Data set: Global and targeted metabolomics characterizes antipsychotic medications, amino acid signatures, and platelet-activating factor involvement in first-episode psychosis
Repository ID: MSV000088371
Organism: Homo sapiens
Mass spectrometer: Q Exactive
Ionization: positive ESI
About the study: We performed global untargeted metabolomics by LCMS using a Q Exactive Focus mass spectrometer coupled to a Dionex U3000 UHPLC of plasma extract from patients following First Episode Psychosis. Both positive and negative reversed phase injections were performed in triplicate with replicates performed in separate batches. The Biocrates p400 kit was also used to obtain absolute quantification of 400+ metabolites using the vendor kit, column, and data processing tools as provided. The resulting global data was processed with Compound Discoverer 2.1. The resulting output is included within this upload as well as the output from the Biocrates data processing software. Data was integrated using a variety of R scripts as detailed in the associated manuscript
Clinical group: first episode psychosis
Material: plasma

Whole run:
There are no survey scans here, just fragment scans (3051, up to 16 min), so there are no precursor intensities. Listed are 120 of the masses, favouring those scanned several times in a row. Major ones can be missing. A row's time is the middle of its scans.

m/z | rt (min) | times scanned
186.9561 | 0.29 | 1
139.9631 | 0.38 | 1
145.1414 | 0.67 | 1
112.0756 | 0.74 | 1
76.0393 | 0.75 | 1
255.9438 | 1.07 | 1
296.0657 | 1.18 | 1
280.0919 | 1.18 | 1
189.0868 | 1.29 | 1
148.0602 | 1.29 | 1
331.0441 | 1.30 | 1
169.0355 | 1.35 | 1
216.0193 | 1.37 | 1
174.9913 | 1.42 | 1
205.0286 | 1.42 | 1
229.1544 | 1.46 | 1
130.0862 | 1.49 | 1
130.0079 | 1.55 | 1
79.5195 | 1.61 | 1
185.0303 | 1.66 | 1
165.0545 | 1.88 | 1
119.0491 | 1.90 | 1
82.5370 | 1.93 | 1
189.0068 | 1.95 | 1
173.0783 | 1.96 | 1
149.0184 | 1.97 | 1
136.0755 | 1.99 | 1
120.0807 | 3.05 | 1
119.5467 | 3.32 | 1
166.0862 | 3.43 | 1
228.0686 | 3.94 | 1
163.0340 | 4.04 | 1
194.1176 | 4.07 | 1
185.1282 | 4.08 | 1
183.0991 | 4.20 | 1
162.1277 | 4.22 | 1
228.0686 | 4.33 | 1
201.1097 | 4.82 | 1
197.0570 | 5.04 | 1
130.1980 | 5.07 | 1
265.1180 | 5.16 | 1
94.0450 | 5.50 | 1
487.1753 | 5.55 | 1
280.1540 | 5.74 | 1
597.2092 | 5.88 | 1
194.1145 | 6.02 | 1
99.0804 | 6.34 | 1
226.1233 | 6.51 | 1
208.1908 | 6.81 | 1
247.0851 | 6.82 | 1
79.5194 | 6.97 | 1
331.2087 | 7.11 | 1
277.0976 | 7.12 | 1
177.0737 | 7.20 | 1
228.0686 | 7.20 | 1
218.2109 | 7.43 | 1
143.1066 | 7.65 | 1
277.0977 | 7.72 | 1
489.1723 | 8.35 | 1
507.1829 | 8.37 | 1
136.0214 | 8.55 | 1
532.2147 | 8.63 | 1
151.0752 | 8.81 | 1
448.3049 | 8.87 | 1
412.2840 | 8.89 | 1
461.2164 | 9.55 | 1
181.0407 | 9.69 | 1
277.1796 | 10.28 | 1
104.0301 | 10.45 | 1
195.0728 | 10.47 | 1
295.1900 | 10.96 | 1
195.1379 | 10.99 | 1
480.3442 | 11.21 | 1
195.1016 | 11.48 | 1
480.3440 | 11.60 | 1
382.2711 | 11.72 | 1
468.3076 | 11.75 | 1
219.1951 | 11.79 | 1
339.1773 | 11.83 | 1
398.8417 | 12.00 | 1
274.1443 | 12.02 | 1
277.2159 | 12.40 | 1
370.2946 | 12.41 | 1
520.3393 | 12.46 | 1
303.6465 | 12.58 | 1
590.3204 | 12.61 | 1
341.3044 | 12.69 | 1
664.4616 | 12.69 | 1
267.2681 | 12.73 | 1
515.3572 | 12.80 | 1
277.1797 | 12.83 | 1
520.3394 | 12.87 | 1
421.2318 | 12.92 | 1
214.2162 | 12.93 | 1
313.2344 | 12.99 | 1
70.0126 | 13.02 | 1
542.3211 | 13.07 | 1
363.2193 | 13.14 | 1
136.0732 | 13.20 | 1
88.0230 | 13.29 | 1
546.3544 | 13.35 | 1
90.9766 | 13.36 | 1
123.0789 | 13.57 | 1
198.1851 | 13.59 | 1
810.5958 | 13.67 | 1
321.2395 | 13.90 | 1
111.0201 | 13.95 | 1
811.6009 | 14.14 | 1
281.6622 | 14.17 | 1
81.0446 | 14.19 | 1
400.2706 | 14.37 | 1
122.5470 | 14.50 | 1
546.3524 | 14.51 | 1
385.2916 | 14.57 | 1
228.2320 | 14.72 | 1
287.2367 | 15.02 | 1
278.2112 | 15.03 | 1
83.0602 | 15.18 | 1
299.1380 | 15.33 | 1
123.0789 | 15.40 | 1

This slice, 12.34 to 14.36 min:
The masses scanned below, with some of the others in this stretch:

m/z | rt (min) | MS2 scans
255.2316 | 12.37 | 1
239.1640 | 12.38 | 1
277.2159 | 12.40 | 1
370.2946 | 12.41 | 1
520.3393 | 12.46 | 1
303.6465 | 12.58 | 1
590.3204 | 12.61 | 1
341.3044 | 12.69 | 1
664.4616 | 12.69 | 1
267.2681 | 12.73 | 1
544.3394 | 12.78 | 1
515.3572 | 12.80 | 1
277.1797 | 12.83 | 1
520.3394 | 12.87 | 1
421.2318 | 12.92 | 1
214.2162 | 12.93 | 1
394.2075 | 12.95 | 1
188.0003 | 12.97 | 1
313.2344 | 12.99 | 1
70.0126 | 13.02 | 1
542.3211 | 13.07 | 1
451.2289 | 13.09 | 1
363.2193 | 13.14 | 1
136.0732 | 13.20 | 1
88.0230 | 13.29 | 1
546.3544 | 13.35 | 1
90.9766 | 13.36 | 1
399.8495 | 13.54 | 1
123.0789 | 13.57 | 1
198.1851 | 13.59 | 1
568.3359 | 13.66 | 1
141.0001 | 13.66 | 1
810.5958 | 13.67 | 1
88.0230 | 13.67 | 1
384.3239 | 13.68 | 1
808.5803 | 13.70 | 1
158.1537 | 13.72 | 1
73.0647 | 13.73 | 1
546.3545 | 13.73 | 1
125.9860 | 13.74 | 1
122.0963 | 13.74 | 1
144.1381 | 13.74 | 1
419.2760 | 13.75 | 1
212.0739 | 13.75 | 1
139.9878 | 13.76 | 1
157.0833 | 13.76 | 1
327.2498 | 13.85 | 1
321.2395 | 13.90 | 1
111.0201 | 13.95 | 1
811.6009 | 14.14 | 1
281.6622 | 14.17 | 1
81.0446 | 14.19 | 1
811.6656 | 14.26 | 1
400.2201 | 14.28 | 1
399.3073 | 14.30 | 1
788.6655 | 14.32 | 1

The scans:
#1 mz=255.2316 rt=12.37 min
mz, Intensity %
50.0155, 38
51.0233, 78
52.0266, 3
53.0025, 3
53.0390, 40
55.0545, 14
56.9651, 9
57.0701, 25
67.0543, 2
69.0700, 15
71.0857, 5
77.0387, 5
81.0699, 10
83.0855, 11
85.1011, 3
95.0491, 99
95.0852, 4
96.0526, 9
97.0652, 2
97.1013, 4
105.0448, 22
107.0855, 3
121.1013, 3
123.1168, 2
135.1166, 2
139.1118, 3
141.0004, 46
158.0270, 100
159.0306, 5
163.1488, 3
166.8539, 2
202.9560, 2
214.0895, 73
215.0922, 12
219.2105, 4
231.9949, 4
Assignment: Composition C16H31O2+; not identified further. Estimated probability 0.98.
Peak formulas, by exact mass:
219.2105 = C16H27+
97.1013 = C7H13+
95.0852 = C7H11+
95.0491 = C6H7O+
83.0855 = C6H11+
81.0699 = C6H9+
77.0387 = C6H5+
71.0857 = C5H11+
69.0700 = C5H9+
57.0701 = C4H9+
55.0545 = C4H7+
53.0390 = C4H5+
51.0233 = C4H3+
50.0155 = C4H2+•

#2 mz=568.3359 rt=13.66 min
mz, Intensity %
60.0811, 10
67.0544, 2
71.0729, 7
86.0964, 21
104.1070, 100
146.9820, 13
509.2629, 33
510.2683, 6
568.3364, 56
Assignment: Tentatively the lipid LPC 20:3 (C28H52NO7P, [M+Na]+). Estimated probability 0.64.
Peak formulas, by exact mass:
568.3364 = C28H52NNaO7P+ (precursor)
509.2629 = C25H43NaO7P+
146.9820 = C2H5NaO4P+
104.1070 = C5H14NO+
86.0964 = C5H12N+
60.0811 = C3H10N+

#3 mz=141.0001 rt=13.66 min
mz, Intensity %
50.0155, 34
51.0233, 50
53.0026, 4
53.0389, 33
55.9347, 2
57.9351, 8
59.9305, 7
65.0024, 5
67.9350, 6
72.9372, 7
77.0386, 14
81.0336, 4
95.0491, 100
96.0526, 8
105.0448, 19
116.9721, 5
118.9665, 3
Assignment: Composition C6H5O2S+; not identified further. Estimated probability 0.99. Likely class: Benzene and substituted derivatives.
Peak formulas, by exact mass:
81.0336 = C5H5O+
77.0386 = C6H5+
65.0024 = C4HO+
53.0389 = C4H5+
51.0233 = C4H3+
50.0155 = C4H2+•

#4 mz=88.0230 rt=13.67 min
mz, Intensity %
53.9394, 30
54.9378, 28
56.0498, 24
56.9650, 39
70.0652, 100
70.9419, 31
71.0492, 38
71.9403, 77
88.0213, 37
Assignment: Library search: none. No confident formula. Low-mass fragments fit 56.0498 C3H6N+.

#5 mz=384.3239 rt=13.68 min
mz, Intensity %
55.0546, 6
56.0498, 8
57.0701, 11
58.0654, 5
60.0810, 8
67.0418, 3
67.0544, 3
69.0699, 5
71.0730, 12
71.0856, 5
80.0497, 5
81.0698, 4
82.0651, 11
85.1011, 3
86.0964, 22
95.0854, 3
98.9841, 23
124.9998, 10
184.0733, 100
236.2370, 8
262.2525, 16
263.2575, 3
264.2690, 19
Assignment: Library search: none. No confident formula. Low-mass fragments fit 86.0964 C5H12N+, 82.0651 C5H8N+, 71.0856 C5H11+, 60.0810 C3H10N+, 57.0701 C4H9+, 56.0498 C3H6N+, 55.0546 C4H7+.

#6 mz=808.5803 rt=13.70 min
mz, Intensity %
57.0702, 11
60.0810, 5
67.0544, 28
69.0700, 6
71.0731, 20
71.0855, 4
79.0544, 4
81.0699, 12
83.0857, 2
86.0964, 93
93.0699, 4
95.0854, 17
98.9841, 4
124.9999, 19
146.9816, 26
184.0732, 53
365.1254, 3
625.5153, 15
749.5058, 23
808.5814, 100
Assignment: Ion formula probably C44H84NNaO8P+. Estimated probability 0.52.
Peak formulas, by exact mass:
808.5814 = C44H84NNaO8P+ (precursor)
749.5058 = C41H75NaO8P+
146.9816 = C2H5NaO4P+
95.0854 = C7H11+
93.0699 = C7H9+
86.0964 = C5H12N+
81.0699 = C6H9+
79.0544 = C6H7+
71.0855 = C5H11+
69.0700 = C5H9+
67.0544 = C5H7+
60.0810 = C3H10N+
57.0702 = C4H9+

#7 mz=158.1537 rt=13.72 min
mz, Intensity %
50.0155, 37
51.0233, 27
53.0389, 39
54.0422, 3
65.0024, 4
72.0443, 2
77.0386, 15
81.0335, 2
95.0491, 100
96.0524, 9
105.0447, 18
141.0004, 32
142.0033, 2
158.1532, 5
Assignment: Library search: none. No confident formula.

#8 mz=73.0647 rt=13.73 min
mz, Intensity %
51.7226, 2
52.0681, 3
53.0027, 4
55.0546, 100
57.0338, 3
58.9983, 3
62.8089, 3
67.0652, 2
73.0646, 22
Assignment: Likely formula C4H8O ([M+H]+, ion C4H9O+). Estimated probability 0.94.
Peak formulas, by exact mass:
73.0646 = C4H9O+ (precursor)
55.0546 = C4H7+
Chance of each structure for C4H8O [M+H]+:
26% 2-methylpropanal, CC(C)C=O
14% Butanone, CCC(C)=O
13% Butanal, CCCC=O
5% Tetrahydrofuran, C1CCOC1
42% something else

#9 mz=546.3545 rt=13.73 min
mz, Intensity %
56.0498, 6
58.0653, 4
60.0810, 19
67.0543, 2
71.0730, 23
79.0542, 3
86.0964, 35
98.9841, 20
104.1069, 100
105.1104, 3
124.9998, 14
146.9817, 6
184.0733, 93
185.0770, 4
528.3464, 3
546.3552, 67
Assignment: Comes out with scan 2, and together they fit one molecule, C28H52NO7P, as [M+Na]+ there and [M+H]+ here. Tentatively the lipid LPC 20:3 (C28H52NO7P, [M+H]+). Estimated probability 0.62.
Peak formulas, by exact mass:
546.3552 = C28H53NO7P+ (precursor)
184.0733 = C5H15NO4P+
124.9998 = C2H6O4P+
104.1069 = C5H14NO+
98.9841 = H4O4P+
86.0964 = C5H12N+
60.0810 = C3H10N+
56.0498 = C3H6N+

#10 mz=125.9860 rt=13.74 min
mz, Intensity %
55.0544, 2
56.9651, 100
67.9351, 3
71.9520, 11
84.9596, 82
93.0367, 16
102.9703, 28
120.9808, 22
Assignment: Reads as inorganic or metal-containing ion. Estimated probability 0.80.

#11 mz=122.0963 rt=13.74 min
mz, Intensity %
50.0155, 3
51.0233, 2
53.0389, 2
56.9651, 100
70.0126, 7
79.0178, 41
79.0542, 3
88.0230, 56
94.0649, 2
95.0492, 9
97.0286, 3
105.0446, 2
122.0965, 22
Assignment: Composition C8H12N+; not identified further. This scan alone may not settle the call. Much of the strong signal is not assigned to this ion.

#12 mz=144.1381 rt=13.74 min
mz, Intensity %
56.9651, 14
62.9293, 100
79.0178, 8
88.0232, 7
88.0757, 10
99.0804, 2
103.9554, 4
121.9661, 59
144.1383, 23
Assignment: Composition C8H18NO+; not identified further. This scan alone may not settle the call. Much of the strong signal is not assigned to this ion.

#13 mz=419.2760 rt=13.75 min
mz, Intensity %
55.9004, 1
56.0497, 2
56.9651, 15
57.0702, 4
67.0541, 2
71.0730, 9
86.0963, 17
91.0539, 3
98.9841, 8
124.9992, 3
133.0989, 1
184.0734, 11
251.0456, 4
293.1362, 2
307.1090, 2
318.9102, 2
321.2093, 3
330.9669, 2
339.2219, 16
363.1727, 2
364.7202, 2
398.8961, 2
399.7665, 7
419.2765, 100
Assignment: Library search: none. No confident formula. Low-mass fragments fit 91.0539 C7H7+, 86.0963 C5H12N+, 67.0541 C5H7+, 57.0702 C4H9+, 56.0497 C3H6N+. Commonly read as 91.0539 (benzyl or tropylium), though other structures fit.

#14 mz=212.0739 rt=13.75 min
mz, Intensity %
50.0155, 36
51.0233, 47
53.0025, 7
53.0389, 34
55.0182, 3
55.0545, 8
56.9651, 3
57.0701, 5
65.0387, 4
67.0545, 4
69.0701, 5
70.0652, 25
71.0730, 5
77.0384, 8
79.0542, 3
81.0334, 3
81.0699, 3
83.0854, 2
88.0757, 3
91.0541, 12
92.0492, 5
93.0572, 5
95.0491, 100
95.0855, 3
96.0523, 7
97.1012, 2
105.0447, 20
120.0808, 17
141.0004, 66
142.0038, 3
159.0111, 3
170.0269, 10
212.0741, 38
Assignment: Ion formula probably C10H14NO2S+. Estimated probability 0.54.
Peak formulas, by exact mass:
212.0741 = C10H14NO2S+ (precursor)
170.0269 = C7H8NO2S+
141.0004 = C6H5O2S+
120.0808 = C8H10N+
95.0491 = C6H7O+
92.0492 = C6H6N+
91.0541 = C7H7+
77.0384 = C6H5+
70.0652 = C4H8N+
69.0701 = C5H9+
67.0545 = C5H7+
65.0387 = C5H5+
57.0701 = C4H9+
55.0545 = C4H7+
53.0389 = C4H5+
53.0025 = C3HO+
51.0233 = C4H3+
50.0155 = C4H2+•
Chance of each structure for C10H13NO2S [M+H]+:
44% 1-(benzenesulfonyl)pyrrolidine, O=S(=O)(c1ccccc1)N1CCCC1
56% something else

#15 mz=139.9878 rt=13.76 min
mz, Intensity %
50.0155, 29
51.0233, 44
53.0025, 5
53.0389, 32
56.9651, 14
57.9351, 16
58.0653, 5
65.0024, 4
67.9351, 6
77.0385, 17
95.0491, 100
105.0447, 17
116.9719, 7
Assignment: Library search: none. No confident formula.

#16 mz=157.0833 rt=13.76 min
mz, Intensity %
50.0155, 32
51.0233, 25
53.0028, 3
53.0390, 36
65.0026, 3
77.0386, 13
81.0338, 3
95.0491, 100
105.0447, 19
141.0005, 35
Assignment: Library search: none. No confident formula.

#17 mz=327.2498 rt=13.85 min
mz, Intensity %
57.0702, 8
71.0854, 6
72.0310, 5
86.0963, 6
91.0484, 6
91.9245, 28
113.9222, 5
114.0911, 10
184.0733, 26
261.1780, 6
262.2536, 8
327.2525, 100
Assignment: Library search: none. No confident formula. Low-mass fragments fit 86.0963 C5H12N+, 71.0854 C5H11+, 57.0702 C4H9+.

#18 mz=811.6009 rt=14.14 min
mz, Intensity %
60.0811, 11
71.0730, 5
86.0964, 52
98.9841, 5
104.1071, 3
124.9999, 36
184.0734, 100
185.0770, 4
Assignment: Tentatively the lipid PC 38:4 (C46H84NO8P, [M+H]+). What was isolated is the M+1 isotope of that ion. Estimated probability 0.58.

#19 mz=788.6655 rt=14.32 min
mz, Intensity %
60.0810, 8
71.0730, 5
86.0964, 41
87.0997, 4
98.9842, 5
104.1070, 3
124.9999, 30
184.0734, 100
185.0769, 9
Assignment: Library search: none. No confident formula. Low-mass fragments fit 86.0964 C5H12N+, 60.0810 C3H10N+.

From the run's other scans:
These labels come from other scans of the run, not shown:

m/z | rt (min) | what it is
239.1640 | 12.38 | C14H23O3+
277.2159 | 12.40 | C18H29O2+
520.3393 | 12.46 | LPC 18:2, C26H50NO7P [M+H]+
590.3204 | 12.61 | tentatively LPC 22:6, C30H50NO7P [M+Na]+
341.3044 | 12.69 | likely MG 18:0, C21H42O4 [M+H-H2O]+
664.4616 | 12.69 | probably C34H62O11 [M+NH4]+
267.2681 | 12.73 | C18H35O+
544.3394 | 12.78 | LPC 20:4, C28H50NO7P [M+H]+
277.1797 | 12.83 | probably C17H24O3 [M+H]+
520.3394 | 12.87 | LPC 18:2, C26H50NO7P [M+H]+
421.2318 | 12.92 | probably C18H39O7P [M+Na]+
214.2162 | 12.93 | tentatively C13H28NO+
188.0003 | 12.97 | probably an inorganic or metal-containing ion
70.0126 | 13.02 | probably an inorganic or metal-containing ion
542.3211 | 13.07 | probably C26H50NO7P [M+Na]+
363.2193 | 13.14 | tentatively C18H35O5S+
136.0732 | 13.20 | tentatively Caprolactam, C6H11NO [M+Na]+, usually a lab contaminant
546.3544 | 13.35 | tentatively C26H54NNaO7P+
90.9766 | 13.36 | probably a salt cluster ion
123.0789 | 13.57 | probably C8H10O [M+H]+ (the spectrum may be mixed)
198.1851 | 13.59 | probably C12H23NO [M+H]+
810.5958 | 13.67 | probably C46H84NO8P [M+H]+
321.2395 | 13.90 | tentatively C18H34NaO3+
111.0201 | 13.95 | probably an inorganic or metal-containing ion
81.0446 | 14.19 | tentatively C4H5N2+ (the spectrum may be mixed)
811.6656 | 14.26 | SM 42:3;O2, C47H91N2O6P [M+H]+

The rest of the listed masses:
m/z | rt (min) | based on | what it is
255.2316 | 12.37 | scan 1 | C16H31O2+
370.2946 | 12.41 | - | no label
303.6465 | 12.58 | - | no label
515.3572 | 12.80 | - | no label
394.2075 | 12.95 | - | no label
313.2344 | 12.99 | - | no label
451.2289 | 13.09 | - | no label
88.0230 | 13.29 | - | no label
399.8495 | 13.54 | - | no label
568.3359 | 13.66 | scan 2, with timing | probably [M+Na]+ of the molecule that gives 546.3545 (tentatively LPC 20:3)
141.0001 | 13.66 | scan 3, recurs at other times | C6H5O2S+ (perhaps background, or a peak's tail)
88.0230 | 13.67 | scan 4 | no label
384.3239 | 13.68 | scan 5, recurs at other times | no label (perhaps background, or a peak's tail)
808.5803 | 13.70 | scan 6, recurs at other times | tentatively C44H84NNaO8P+ (perhaps background, or a peak's tail)
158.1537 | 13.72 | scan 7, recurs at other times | no label (perhaps background, or a peak's tail)
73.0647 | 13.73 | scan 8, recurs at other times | probably C4H8O [M+H]+ (perhaps background, or a peak's tail)
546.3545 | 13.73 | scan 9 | tentatively LPC 20:3, C28H52NO7P [M+H]+
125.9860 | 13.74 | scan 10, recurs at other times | probably an inorganic or metal-containing ion (perhaps background, or a peak's tail)
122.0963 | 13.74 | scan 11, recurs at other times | probably C8H12N+ (the spectrum may be mixed) (perhaps background, or a peak's tail)
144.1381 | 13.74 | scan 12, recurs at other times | probably C8H18NO+ (the spectrum may be mixed) (perhaps background, or a peak's tail)
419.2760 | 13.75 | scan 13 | no label
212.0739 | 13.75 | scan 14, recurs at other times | tentatively C10H14NO2S+ (perhaps background, or a peak's tail)
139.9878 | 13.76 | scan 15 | no label
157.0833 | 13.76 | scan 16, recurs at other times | no label (perhaps background, or a peak's tail)
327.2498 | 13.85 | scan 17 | no label
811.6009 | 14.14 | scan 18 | perhaps an isotope peak of C46H85NO8P+
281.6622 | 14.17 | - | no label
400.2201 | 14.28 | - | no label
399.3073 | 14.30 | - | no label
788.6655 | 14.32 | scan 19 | no label

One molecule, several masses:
- At 13.73 min, 2 masses probably come from one molecule, tentatively LPC 20:3 (C28H52NO7P): 546.3545 [M+H]+ and 568.3359 [M+Na]+.